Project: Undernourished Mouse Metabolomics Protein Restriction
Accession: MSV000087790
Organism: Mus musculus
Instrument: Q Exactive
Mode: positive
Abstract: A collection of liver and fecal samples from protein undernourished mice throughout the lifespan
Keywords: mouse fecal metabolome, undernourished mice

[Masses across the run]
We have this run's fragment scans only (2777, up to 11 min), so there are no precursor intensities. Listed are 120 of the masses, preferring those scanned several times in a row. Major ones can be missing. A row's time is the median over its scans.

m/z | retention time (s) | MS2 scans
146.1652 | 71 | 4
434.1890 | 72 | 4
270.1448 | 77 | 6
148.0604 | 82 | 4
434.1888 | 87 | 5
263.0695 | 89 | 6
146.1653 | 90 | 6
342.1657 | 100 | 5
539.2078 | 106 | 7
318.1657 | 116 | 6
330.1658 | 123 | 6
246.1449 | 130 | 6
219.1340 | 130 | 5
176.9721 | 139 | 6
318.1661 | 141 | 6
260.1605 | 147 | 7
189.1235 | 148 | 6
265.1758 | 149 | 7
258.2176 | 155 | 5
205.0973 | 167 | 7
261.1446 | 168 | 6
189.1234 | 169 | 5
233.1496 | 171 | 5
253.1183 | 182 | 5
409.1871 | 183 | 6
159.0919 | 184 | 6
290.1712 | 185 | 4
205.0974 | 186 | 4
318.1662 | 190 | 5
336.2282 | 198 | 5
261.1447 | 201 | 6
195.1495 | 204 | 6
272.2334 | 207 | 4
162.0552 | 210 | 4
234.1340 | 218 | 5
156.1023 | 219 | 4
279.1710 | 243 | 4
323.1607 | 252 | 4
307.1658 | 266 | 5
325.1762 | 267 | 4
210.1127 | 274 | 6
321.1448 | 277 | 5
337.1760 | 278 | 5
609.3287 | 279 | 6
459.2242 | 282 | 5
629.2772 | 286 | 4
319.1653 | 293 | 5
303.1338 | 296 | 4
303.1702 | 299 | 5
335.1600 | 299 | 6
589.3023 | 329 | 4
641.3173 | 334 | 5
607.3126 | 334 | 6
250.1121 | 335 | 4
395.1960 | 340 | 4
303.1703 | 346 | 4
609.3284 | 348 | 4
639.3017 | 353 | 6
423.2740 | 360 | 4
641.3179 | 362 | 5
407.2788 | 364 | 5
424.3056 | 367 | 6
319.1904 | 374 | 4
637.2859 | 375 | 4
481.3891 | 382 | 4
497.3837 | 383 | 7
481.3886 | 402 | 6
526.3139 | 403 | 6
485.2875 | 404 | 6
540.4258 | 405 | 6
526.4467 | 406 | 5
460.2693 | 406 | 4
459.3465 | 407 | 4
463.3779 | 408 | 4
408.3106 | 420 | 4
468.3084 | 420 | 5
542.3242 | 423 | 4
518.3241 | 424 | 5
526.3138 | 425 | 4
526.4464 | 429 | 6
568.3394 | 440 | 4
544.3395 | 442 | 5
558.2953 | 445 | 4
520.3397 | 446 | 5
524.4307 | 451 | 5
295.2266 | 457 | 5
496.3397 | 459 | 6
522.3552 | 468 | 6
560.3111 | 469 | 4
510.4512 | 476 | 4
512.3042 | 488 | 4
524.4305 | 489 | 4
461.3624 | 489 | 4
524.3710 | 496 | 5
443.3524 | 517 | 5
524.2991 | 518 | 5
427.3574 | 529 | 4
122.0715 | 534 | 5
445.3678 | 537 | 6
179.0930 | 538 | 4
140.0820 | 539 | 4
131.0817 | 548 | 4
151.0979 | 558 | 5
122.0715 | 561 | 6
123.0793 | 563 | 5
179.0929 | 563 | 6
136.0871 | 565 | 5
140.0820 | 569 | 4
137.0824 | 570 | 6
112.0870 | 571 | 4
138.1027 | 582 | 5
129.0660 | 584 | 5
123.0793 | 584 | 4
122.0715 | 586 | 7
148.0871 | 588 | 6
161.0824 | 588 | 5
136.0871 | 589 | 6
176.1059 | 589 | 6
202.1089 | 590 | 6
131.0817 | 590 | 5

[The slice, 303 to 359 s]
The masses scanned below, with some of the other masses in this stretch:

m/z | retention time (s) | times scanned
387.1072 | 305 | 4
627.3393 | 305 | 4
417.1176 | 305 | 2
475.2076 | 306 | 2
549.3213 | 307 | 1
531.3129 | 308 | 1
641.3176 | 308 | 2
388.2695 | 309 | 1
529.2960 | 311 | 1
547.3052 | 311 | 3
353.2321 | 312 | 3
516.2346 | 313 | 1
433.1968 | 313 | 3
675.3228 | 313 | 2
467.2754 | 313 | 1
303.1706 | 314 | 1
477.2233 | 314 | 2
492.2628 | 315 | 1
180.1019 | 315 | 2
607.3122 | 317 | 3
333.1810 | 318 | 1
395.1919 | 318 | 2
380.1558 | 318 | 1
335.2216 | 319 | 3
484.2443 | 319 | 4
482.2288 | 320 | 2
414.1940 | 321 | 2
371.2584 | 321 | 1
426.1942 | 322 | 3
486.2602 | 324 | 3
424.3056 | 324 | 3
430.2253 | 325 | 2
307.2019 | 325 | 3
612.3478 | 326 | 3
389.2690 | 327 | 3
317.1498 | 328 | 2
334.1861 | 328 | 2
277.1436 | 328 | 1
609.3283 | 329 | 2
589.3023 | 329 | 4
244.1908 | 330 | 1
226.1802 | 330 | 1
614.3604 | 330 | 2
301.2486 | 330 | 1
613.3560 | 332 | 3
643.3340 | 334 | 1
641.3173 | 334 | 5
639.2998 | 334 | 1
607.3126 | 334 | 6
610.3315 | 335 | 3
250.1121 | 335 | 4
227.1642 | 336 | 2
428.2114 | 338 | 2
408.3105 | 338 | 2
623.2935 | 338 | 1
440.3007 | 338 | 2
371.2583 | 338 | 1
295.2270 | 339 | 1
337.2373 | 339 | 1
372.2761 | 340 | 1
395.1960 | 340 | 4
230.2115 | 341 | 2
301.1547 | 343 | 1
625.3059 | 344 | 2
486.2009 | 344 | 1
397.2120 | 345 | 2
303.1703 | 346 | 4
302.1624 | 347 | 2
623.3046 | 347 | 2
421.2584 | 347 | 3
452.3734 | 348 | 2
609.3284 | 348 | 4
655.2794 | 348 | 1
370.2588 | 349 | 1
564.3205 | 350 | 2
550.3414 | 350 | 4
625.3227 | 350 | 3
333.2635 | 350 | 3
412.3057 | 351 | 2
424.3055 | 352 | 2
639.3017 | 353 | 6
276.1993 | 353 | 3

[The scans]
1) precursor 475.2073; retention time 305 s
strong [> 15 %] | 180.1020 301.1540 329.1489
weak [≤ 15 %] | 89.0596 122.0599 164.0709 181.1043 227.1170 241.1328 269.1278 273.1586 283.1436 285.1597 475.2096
Precursor loses C6H10O4 to 329.1489. Tentative formulas, best first: C24H31N2O8+, score 0.65. Assuming C24H31N2O8+: peaks explained: 329.1489 C18H21N2O4+, 301.1540 C17H21N2O3+, 285.1597 C17H21N2O2+, 273.1586 C16H21N2O2+, 269.1278 C16H17N2O2+, 241.1328 C15H17N2O+, 180.1020 C10H14NO2+, 122.0599 C7H8NO+, 89.0596 C4H9O2+. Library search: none.

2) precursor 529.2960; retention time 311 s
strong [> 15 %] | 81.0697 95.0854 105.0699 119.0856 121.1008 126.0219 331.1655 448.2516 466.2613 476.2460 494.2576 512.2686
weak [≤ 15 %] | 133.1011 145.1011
C26H45N2O7S+; most likely C26H41NO7S as [M+NH4]+. No structure assigned. Likely class: Steroids and steroid derivatives.
Peak formulas, by exact mass:
  512.2686 = C26H42NO7S+
  494.2576 = C26H40NO6S+
  476.2460 = C26H38NO5S+
  466.2613 = C25H40NO5S+
  448.2516 = C25H38NO4S+
  145.1011 = C11H13+
  133.1011 = C10H13+
  126.0219 = C2H8NO3S+
  121.1008 = C9H13+
  119.0856 = C9H11+
  105.0699 = C8H9+
  95.0854 = C7H11+
  81.0697 = C6H9+

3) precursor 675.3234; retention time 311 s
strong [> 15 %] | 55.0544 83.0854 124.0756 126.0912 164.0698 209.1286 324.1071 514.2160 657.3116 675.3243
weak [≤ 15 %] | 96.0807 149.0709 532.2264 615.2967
Precursor loses H2O to 657.3116. By mass alone: 126.0912 C7H12NO+, 124.0756 C7H10NO+, 96.0807 C6H10N+, 83.0854 C6H11+, 55.0544 C4H7+. Tentative formulas, best first: C33H47N4O11+, score 0.30. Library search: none.

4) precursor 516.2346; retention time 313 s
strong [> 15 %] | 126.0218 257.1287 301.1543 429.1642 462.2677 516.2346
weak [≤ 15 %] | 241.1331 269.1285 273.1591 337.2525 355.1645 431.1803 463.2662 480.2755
Tentative formulas, best first: C26H34N3O8+, score 0.24. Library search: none.

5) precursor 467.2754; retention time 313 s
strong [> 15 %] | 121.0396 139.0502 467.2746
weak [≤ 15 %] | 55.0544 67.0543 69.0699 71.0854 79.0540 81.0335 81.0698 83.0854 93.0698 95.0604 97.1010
Tentative formulas, best first: C24H39N2O7+, score 0.86. Top candidate: [M+H]+ of C24H38N2O7. Assuming C24H39N2O7+: assigned product ions: 139.0502 C6H7N2O2+, 121.0396 C6H5N2O+, 97.1010 C7H13+, 95.0604 C5H7N2+, 93.0698 C7H9+, 83.0854 C6H11+, 81.0698 C6H9+, 81.0335 C5H5O+, 79.0540 C6H7+, 71.0854 C5H11+, 69.0699 C5H9+, 67.0543 C5H7+, 55.0544 C4H7+. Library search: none.

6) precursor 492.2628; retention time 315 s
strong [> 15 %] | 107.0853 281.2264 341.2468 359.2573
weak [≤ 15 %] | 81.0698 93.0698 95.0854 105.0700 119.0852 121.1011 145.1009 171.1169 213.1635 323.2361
Best ion formula, uncertain: C23H42NO8S+. A better scan would help confirm this.

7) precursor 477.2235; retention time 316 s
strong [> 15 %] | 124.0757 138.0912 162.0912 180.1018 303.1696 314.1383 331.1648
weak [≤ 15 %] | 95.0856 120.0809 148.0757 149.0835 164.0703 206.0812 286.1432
Precursor loses C6H10O4 to 331.1648. Tentative formulas, best first: C24H33N2O8+, score 0.50. Assuming C24H33N2O8+: assigned product ions: 331.1648 C18H23N2O4+, 314.1383 C18H20NO4+, 303.1696 C17H23N2O3+, 286.1432 C17H20NO3+, 206.0812 C11H12NO3+, 180.1018 C10H14NO2+, 164.0703 C9H10NO2+, 162.0912 C10H12NO+, 148.0757 C9H10NO+, 138.0912 C8H12NO+, 124.0757 C7H10NO+, 120.0809 C8H10N+, 95.0856 C7H11+. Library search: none.

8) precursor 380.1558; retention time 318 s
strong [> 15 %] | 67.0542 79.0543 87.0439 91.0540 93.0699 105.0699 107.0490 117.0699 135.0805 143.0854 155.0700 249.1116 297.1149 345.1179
Precursor loses H2O + NH3 to 345.1179. By mass alone: 155.0700 C8H11O3+, 143.0854 C11H11+, 135.0805 C9H11O+, 117.0699 C9H9+, 107.0490 C7H7O+, 105.0699 C8H9+, 93.0699 C7H9+, 91.0540 C7H7+, 87.0439 C4H7O2+, 79.0543 C6H7+, 67.0542 C5H7+. Formula: undetermined. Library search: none.

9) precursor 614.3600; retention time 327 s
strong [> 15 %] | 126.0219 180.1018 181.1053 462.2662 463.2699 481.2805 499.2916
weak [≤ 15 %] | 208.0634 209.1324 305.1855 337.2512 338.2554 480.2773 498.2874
Tentative formulas, best first: C27H57N3O8PS+, score 0.20. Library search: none.

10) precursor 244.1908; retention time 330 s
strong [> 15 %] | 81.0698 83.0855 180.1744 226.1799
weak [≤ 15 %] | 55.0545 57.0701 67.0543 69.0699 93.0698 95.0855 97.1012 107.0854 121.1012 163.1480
C13H26NO3+; most likely C13H25NO3 as [M+H]+. No structure assigned. Likely class: Fatty Acyls.
Candidates for C13H25NO3 [M+H]+, with the chance of each:
  13-amino-13-oxotridecanoic acid, NC(=O)CCCCCCCCCCCC(=O)O (in silico): 0.21
  not listed: 0.79
Peak formulas, by exact mass:
  226.1799 = C13H24NO2+
  180.1744 = C12H22N+
  163.1480 = C12H19+
  121.1012 = C9H13+
  107.0854 = C8H11+
  97.1012 = C7H13+
  95.0855 = C7H11+
  93.0698 = C7H9+
  83.0855 = C6H11+
  81.0698 = C6H9+
  69.0699 = C5H9+
  67.0543 = C5H7+
  57.0701 = C4H9+
  55.0545 = C4H7+

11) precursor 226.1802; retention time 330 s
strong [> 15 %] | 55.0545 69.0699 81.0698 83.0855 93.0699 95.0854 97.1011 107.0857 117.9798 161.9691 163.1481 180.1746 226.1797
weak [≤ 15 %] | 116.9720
Comes out with scan 10, and together they fit one molecule, C13H25NO3, as [M+H]+ there and [M+H-H2O]+ here. So this ion is probably C13H24NO2+.
Peak formulas, by exact mass:
  226.1797 = C13H24NO2+ precursor
  180.1746 = C12H22N+
  163.1481 = C12H19+
  107.0857 = C8H11+
  97.1011 = C7H13+
  95.0854 = C7H11+
  93.0699 = C7H9+
  83.0855 = C6H11+
  81.0698 = C6H9+
  69.0699 = C5H9+
  55.0545 = C4H7+

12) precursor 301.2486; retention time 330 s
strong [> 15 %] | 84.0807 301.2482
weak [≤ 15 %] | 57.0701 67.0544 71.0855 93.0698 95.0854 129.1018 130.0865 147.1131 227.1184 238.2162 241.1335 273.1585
Tentatively Lys-C10:0, CCCCCCCCCC(=O)NC(CCCCN)C(=O)O (C16H32N2O3, [M+H]+). Likely class: Carboxylic acids and derivatives.
Candidates for C16H32N2O3 [M+H]+, with the chance of each:
  Lys-C10:0, CCCCCCCCCC(=O)NC(CCCCN)C(=O)O: 0.51
  C10:0 N-Acyl Lysine, CCCCCCCCCC(=O)NCCCCC(N)C(=O)O: 0.04
  not listed: 0.45
Peak formulas, by exact mass:
  301.2482 = C16H33N2O3+ precursor
  238.2162 = C15H28NO+
  130.0865 = C6H12NO2+
  84.0807 = C5H10N+

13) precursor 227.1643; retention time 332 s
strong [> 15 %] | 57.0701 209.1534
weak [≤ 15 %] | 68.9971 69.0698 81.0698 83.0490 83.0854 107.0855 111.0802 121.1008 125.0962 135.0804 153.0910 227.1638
Ion formula C13H23O3+; adduct and structure open.
Peak formulas, by exact mass:
  227.1638 = C13H23O3+ precursor
  209.1534 = C13H21O2+
  153.0910 = C9H13O2+
  57.0701 = C4H9+

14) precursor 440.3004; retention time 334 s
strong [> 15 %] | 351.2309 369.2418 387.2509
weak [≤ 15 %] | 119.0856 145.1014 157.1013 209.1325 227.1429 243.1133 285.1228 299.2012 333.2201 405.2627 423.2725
C24H42NO6+; most likely C24H38O6 as [M+NH4]+. No structure assigned. Likely class: Steroids and steroid derivatives.
Peak formulas, by exact mass:
  423.2725 = C24H39O6+
  405.2627 = C24H37O5+
  369.2418 = C24H33O3+
  351.2309 = C24H31O2+
  227.1429 = C16H19O+
  209.1325 = C16H17+
  157.1013 = C12H13+
  145.1014 = C11H13+
  119.0856 = C9H11+

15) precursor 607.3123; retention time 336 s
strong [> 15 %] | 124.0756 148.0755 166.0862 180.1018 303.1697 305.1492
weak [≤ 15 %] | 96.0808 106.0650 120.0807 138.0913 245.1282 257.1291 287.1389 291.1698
C33H43N4O7+; most likely C33H42N4O7 as [M+H]+. No structure assigned. Likely class: Tetrapyrroles and derivatives.
Peak formulas, by exact mass:
  305.1492 = C16H21N2O4+
  303.1697 = C17H23N2O3+
  291.1698 = C16H23N2O3+
  287.1389 = C16H19N2O3+
  257.1291 = C15H17N2O2+
  245.1282 = C14H17N2O2+
  180.1018 = C10H14NO2+
  166.0862 = C9H12NO2+
  148.0755 = C9H10NO+
  138.0913 = C8H12NO+
  124.0756 = C7H10NO+
  120.0807 = C8H10N+
  106.0650 = C7H8N+

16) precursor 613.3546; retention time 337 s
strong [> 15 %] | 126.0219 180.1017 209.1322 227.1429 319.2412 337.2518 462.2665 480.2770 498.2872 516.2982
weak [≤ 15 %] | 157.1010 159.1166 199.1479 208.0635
By mass alone: 159.1166 C12H15+, 157.1010 C12H13+. Formula: undetermined. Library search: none.

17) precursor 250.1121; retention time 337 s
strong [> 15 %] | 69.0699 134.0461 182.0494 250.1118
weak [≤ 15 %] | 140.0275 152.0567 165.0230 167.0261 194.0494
C11H16N5S+; most likely C11H15N5S as [M+H]+. No structure assigned. Likely class: Imidazopyrimidines.
Candidates for C11H15N5S [M+H]+, with the chance of each:
  N-(3-methylbut-2-enyl)-2-methylsulfanyl-7H-purin-6-amine, CSc1nc(NCC=C(C)C)c2[nH]cnc2n1: 0.34
  not listed: 0.66
Peak formulas, by exact mass:
  250.1118 = C11H16N5S+ precursor
  194.0494 = C7H8N5S+
  182.0494 = C6H8N5S+
  165.0230 = C6H5N4S+
  134.0461 = C5H4N5+
  69.0699 = C5H9+

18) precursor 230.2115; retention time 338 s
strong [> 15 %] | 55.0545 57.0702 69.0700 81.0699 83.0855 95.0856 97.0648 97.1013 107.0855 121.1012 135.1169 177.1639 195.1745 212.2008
Ion formula C13H28NO2+; adduct and structure open. Likely class: Fatty Acyls.
Peak formulas, by exact mass:
  212.2008 = C13H26NO+
  195.1745 = C13H23O+
  177.1639 = C13H21+
  135.1169 = C10H15+
  121.1012 = C9H13+
  107.0855 = C8H11+
  97.1013 = C7H13+
  97.0648 = C6H9O+
  95.0856 = C7H11+
  83.0855 = C6H11+
  81.0699 = C6H9+
  69.0700 = C5H9+
  57.0702 = C4H9+
  55.0545 = C4H7+

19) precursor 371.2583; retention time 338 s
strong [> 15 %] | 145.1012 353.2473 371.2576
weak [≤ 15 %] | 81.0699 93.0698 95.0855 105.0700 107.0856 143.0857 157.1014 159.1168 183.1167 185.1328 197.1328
Level 3: related to the [M+H-H2O]+ ion of ChenoDeoxyCholic acid, CC(CCC(=O)O)C1CCC2C3C(O)CC4CC(O)CCC4(C)C3CCC12C, with -H4 (-4.0313 Da). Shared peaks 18, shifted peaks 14. That gives C24H35O3+. Treat the relationship as a lead only.
Peak formulas, by exact mass:
  371.2576 = C24H35O3+ precursor
  353.2473 = C24H33O2+
  197.1328 = C15H17+
  185.1328 = C14H17+
  159.1168 = C12H15+
  157.1014 = C12H13+
  145.1012 = C11H13+
  143.0857 = C11H11+
  107.0856 = C8H11+
  105.0700 = C8H9+
  95.0855 = C7H11+
  93.0698 = C7H9+
  81.0699 = C6H9+

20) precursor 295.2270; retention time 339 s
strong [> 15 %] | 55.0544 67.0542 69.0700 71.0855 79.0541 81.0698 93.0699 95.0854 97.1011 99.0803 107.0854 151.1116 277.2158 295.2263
Ion formula C18H31O3+; adduct and structure open.
Peak formulas, by exact mass:
  295.2263 = C18H31O3+ precursor
  277.2158 = C18H29O2+
  151.1116 = C10H15O+
  107.0854 = C8H11+
  99.0803 = C6H11O+
  97.1011 = C7H13+
  95.0854 = C7H11+
  93.0699 = C7H9+
  81.0698 = C6H9+
  79.0541 = C6H7+
  71.0855 = C5H11+
  69.0700 = C5H9+
  67.0542 = C5H7+
  55.0544 = C4H7+

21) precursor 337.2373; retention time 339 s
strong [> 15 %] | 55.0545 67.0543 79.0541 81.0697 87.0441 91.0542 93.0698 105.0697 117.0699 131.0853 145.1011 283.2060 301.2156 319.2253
Ion formula C20H33O4+; adduct and structure open.
Peak formulas, by exact mass:
  319.2253 = C20H31O3+
  301.2156 = C20H29O2+
  283.2060 = C20H27O+
  145.1011 = C11H13+
  131.0853 = C10H11+
  117.0699 = C9H9+
  105.0697 = C8H9+
  93.0698 = C7H9+
  91.0542 = C7H7+
  87.0441 = C4H7O2+
  81.0697 = C6H9+
  79.0541 = C6H7+
  67.0543 = C5H7+
  55.0545 = C4H7+

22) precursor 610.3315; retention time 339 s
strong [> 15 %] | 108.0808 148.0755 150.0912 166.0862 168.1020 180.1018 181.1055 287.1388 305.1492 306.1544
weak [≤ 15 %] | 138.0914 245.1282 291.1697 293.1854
C33H45N4O7+; most likely C33H44N4O7 as [M+H]+. No structure assigned. What was isolated is the M+1 isotope of that ion.

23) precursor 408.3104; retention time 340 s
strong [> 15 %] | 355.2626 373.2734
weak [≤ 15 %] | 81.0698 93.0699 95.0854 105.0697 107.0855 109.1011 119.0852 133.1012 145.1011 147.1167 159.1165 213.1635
Ion formula C24H42NO4+; adduct and structure open. Likely class: Steroids and steroid derivatives.
Candidates for C24H38O4 [M+NH4]+, with the chance of each:
  Apocholic acid, CC(CCC(=O)O)C1CCC2=C3CCC4CC(O)CCC4(C)C3CC(O)C21C: 0.37
  7alpha-hydroxy-3-oxo-5beta-cholan-24-oate, CC(CCC(=O)O)C1CCC2C3C(O)CC4CC(=O)CCC4(C)C3CCC12C: 0.07
  not listed: 0.56
Peak formulas, by exact mass:
  373.2734 = C24H37O3+
  355.2626 = C24H35O2+
  213.1635 = C16H21+
  159.1165 = C12H15+
  147.1167 = C11H15+
  145.1011 = C11H13+
  133.1012 = C10H13+
  119.0852 = C9H11+
  109.1011 = C8H13+
  107.0855 = C8H11+
  105.0697 = C8H9+
  95.0854 = C7H11+
  93.0699 = C7H9+
  81.0698 = C6H9+

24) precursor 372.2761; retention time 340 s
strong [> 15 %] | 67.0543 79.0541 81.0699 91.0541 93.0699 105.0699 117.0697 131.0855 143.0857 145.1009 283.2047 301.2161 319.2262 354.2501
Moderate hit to dinoprost, C(O)(C=CC1C(O)CC(O)C1CC=CCCCC(=O)O)CCCCC; C20H34O5 as [M+NH4]+. The formula is firmer than the structure. Class: Lipids and lipid-like molecules / Fatty Acyls.
Peak formulas, by exact mass:
  319.2262 = C20H31O3+
  301.2161 = C20H29O2+
  283.2047 = C20H27O+
  145.1009 = C11H13+
  143.0857 = C11H11+
  131.0855 = C10H11+
  117.0697 = C9H9+
  105.0699 = C8H9+
  93.0699 = C7H9+
  91.0541 = C7H7+
  81.0699 = C6H9+
  79.0541 = C6H7+
  67.0543 = C5H7+

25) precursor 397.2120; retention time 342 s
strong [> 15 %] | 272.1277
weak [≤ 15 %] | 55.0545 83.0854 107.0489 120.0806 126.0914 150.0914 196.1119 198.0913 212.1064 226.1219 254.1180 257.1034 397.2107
Ion formula C23H29N2O4+; adduct and structure open.
Peak formulas, by exact mass:
  397.2107 = C23H29N2O4+ precursor
  272.1277 = C16H18NO3+
  212.1064 = C14H14NO+
  126.0914 = C7H12NO+
  83.0854 = C6H11+
  55.0545 = C4H7+

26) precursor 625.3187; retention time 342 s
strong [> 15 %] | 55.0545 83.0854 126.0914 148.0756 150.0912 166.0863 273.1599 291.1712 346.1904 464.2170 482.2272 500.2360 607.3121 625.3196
By mass alone: 150.0912 C9H12NO+, 126.0914 C7H12NO+, 83.0854 C6H11+, 55.0545 C4H7+. Formula: undetermined. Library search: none.

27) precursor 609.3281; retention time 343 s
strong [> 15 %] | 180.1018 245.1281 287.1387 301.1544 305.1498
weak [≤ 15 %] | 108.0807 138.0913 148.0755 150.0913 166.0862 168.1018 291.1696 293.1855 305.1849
C33H45N4O7+; most likely C33H44N4O7 as [M+H]+. No structure assigned. Likely class: Tetrapyrroles and derivatives.
Peak formulas, by exact mass:
  305.1849 = C17H25N2O3+
  305.1498 = C16H21N2O4+
  301.1544 = C17H21N2O3+
  293.1855 = C16H25N2O3+
  291.1696 = C16H23N2O3+
  287.1387 = C16H19N2O3+
  245.1281 = C14H17N2O2+
  180.1018 = C10H14NO2+
  168.1018 = C9H14NO2+
  166.0862 = C9H12NO2+
  150.0913 = C9H12NO+
  148.0755 = C9H10NO+
  138.0913 = C8H12NO+
  108.0807 = C7H10N+

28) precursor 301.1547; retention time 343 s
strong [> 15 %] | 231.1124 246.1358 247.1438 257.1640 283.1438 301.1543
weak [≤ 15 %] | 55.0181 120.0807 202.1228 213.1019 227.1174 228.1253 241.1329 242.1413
Ion formula C17H21N2O3+; adduct and structure open.
Peak formulas, by exact mass:
  301.1543 = C17H21N2O3+ precursor
  283.1438 = C17H19N2O2+
  257.1640 = C16H21N2O+
  247.1438 = C14H19N2O2+
  246.1358 = C14H18N2O2+•
  242.1413 = C15H18N2O+•
  241.1329 = C15H17N2O+
  231.1124 = C13H15N2O2+
  228.1253 = C14H16N2O+•
  227.1174 = C14H15N2O+
  213.1019 = C13H13N2O+
  202.1228 = C13H16NO+
  120.0807 = C8H10N+
  55.0181 = C3H3O+

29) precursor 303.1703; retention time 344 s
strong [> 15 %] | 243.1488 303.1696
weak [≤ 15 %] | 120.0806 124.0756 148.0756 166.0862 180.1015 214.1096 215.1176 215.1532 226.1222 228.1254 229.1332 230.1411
Ion formula C17H23N2O3+; adduct and structure open. Likely class: Tetrapyrroles and derivatives. May be an in-source fragment.
Peak formulas, by exact mass:
  303.1696 = C17H23N2O3+ precursor
  243.1488 = C15H19N2O+
  229.1332 = C14H17N2O+
  226.1222 = C15H16NO+
  215.1532 = C14H19N2+
  215.1176 = C13H15N2O+
  180.1015 = C10H14NO2+
  166.0862 = C9H12NO2+
  148.0756 = C9H10NO+
  124.0756 = C7H10NO+
  120.0806 = C8H10N+

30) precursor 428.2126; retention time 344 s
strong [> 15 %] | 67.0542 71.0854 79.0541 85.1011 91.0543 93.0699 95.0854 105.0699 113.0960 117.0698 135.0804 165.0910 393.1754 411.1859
Best formula C17H30O11 as [M+NH4]+; not identified further.
Peak formulas, by exact mass:
  411.1859 = C17H31O11+
  393.1754 = C17H29O10+
  165.0910 = C10H13O2+
  135.0804 = C9H11O+
  117.0698 = C9H9+
  113.0960 = C7H13O+
  105.0699 = C8H9+
  95.0854 = C7H11+
  93.0699 = C7H9+
  91.0543 = C7H7+
  85.1011 = C6H13+
  79.0541 = C6H7+
  71.0854 = C5H11+
  67.0542 = C5H7+

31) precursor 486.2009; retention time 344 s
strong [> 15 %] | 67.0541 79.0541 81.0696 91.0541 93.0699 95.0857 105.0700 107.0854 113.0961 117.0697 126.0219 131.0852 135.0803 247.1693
Formula C19H35NO11S ([M+H]+), rings plus double bonds: 3. No structure assigned.
Peak formulas, by exact mass:
  247.1693 = C16H23O2+
  135.0803 = C9H11O+
  131.0852 = C10H11+
  126.0219 = C2H8NO3S+
  117.0697 = C9H9+
  113.0961 = C7H13O+
  107.0854 = C8H11+
  105.0700 = C8H9+
  95.0857 = C7H11+
  93.0699 = C7H9+
  91.0541 = C7H7+
  81.0696 = C6H9+
  79.0541 = C6H7+
  67.0541 = C5H7+

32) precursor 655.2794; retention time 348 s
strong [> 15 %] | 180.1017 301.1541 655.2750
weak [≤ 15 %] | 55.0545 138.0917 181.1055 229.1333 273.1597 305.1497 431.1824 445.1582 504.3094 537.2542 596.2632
By mass alone: 138.0917 C8H12NO+, 55.0545 C4H7+. Formula: undetermined. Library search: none.

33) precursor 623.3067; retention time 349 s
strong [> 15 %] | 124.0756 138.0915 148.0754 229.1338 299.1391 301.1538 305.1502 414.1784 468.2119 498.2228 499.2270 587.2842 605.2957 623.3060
C33H43N4O8+; most likely C33H42N4O8 as [M+H]+. No structure assigned. Likely class: Tetrapyrroles and derivatives.
Peak formulas, by exact mass:
  623.3060 = C33H43N4O8+ precursor
  605.2957 = C33H41N4O7+
  587.2842 = C33H39N4O6+
  498.2228 = C26H32N3O7+
  468.2119 = C25H30N3O6+
  414.1784 = C22H26N2O6+•
  305.1502 = C16H21N2O4+
  301.1538 = C17H21N2O3+
  299.1391 = C17H19N2O3+
  229.1338 = C14H17N2O+
  148.0754 = C9H10NO+
  138.0915 = C8H12NO+
  124.0756 = C7H10NO+

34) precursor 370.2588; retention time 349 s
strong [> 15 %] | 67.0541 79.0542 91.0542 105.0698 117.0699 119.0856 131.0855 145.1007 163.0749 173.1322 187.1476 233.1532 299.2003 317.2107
[M+NH4]+ of C20H32O5: Prostaglandin E2, CCCCCC(O)C=CC1C(O)CC(=O)C1CC=CCCCC(=O)O, or an isomer much like it. Likely class: Fatty Acyls.
Candidates for C20H32O5 [M+NH4]+, with the chance of each:
  Prostaglandin E2, CCCCCC(O)C=CC1C(O)CC(=O)C1CC=CCCCC(=O)O: 0.34
  PGI2, CCCCCC(O)C=CC1C(O)CC2OC(=CCCCC(=O)O)CC21: 0.06
  CCCCCC=CCC(O)C=CC1C(=O)CC(O)C1CCCC(=O)O: 0.06
  CCCCC(O)CC=CC1C(O)CC(=O)C1CC=CCCCC(=O)O: 0.04
  CCCCCC(O)C=CC1C(O)CC2OCC(=CCCCC(=O)O)C21: 0.03
  not listed: 0.47
Peak formulas, by exact mass:
  317.2107 = C20H29O3+
  299.2003 = C20H27O2+
  187.1476 = C14H19+
  173.1322 = C13H17+
  163.0749 = C10H11O2+
  145.1007 = C11H13+
  131.0855 = C10H11+
  119.0856 = C9H11+
  117.0699 = C9H9+
  105.0698 = C8H9+
  91.0542 = C7H7+
  79.0542 = C6H7+
  67.0541 = C5H7+

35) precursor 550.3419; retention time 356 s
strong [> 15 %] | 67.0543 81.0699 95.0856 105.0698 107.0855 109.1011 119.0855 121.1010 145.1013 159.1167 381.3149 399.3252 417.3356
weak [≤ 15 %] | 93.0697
Ion formula C27H52NO8S+; adduct and structure open. Likely class: Steroids and steroid derivatives.
Peak formulas, by exact mass:
  159.1167 = C12H15+
  145.1013 = C11H13+
  121.1010 = C9H13+
  119.0855 = C9H11+
  109.1011 = C8H13+
  107.0855 = C8H11+
  105.0698 = C8H9+
  95.0856 = C7H11+
  93.0697 = C7H9+
  81.0699 = C6H9+
  67.0543 = C5H7+

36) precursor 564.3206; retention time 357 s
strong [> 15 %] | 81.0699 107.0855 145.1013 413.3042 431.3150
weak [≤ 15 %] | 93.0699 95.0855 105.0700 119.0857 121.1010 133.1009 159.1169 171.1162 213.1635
C27H50NO9S+; most likely C27H46O9S as [M+NH4]+. No structure assigned.

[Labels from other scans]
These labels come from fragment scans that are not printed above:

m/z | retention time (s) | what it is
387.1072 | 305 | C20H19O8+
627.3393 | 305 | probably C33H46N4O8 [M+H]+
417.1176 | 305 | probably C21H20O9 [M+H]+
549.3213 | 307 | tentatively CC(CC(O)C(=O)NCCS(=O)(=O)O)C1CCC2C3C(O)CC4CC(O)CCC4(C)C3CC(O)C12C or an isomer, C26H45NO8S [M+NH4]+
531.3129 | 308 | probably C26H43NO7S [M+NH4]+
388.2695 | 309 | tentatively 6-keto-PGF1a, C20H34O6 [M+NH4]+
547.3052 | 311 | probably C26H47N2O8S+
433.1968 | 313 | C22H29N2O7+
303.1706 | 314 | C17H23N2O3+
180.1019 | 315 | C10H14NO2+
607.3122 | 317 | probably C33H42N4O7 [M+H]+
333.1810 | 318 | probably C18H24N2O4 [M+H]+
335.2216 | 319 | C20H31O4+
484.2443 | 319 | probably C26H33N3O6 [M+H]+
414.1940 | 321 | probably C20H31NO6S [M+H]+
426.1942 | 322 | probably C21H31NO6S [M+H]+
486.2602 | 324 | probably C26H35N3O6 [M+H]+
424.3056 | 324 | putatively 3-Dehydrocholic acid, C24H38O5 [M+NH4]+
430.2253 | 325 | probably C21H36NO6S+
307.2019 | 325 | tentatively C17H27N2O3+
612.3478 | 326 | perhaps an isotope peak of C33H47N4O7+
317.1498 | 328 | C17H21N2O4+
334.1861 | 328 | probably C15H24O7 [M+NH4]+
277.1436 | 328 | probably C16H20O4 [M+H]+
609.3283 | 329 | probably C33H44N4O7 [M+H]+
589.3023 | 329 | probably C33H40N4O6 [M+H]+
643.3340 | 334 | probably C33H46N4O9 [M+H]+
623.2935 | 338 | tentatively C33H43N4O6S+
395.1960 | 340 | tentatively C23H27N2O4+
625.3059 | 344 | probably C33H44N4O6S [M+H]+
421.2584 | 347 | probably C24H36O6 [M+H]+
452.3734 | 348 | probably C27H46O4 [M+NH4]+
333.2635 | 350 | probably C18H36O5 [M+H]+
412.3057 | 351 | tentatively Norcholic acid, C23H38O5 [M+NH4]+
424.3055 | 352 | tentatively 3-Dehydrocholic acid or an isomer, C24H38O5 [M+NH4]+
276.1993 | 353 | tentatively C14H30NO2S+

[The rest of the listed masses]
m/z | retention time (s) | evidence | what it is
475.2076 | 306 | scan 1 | unassigned
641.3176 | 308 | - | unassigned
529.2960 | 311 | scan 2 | probably C26H41NO7S [M+NH4]+
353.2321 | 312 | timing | probably [M+H-H2O]+ of the molecule that gives 388.2695 (tentatively 6-keto-PGF1a)
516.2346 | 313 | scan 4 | unassigned
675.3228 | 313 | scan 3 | unassigned
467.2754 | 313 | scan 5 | unassigned
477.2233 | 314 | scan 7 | unassigned
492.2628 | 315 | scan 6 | tentatively C23H42NO8S+
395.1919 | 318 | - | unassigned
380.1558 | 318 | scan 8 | unassigned
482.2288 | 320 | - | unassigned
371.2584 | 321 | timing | probably [M+H-2H2O]+ of the molecule that gives 424.3056 (putatively 3-Dehydrocholic acid)
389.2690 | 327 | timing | probably [M+H-H2O]+ of the molecule that gives 424.3056 (putatively 3-Dehydrocholic acid)
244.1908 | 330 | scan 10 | probably C13H25NO3 [M+H]+
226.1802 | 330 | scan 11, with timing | probably [M+H-H2O]+ of the molecule that gives 244.1908 (C13H25NO3)
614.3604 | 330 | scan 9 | unassigned
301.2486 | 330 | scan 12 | tentatively Lys-C10:0, C16H32N2O3 [M+H]+
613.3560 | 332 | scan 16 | unassigned
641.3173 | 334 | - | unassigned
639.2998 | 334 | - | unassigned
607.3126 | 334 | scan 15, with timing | probably [M+H-2H2O]+ of the molecule that gives 643.3340 (C33H46N4O9)
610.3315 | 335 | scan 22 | perhaps an isotope peak of C33H45N4O7+
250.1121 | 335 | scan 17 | probably C11H15N5S [M+H]+
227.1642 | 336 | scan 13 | C13H23O3+
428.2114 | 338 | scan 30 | probably C17H30O11 [M+NH4]+
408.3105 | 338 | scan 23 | C24H42NO4+
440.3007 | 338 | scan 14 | probably C24H38O6 [M+NH4]+
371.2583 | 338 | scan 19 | C24H35O3+
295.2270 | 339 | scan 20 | C18H31O3+
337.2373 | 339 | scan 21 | C20H33O4+
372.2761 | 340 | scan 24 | tentatively dinoprost or an isomer, C20H34O5 [M+NH4]+
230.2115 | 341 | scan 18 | C13H28NO2+
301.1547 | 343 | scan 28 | C17H21N2O3+
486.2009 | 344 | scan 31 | probably C19H35NO11S [M+H]+
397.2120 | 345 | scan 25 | C23H29N2O4+
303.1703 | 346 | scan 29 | C17H23N2O3+
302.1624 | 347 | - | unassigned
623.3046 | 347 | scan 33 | probably C33H42N4O8 [M+H]+
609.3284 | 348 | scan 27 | probably C33H44N4O7 [M+H]+
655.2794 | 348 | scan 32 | unassigned
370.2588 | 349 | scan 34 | Prostaglandin E2 or an isomer, C20H32O5 [M+NH4]+
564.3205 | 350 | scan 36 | probably C27H46O9S [M+NH4]+
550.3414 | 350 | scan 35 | C27H52NO8S+
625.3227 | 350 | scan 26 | unassigned
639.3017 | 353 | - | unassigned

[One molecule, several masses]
- At 309 s, 2 masses probably come from one molecule, tentatively 6-keto-PGF1a (C20H34O6): 388.2695 [M+NH4]+ and 353.2321 [M+H-H2O]+.
- At 324 s, 3 masses probably come from one molecule, putatively 3-Dehydrocholic acid (C24H38O5): 424.3056 [M+NH4]+, 389.2690 [M+H-H2O]+ and 371.2584 [M+H-2H2O]+.
- At 330 s, 2 masses probably come from one molecule, C13H25NO3: 244.1908 [M+H]+ and 226.1802 [M+H-H2O]+.
- At 334 s, 2 masses probably come from one molecule, C33H46N4O9: 643.3340 [M+H]+ and 607.3126 [M+H-2H2O]+.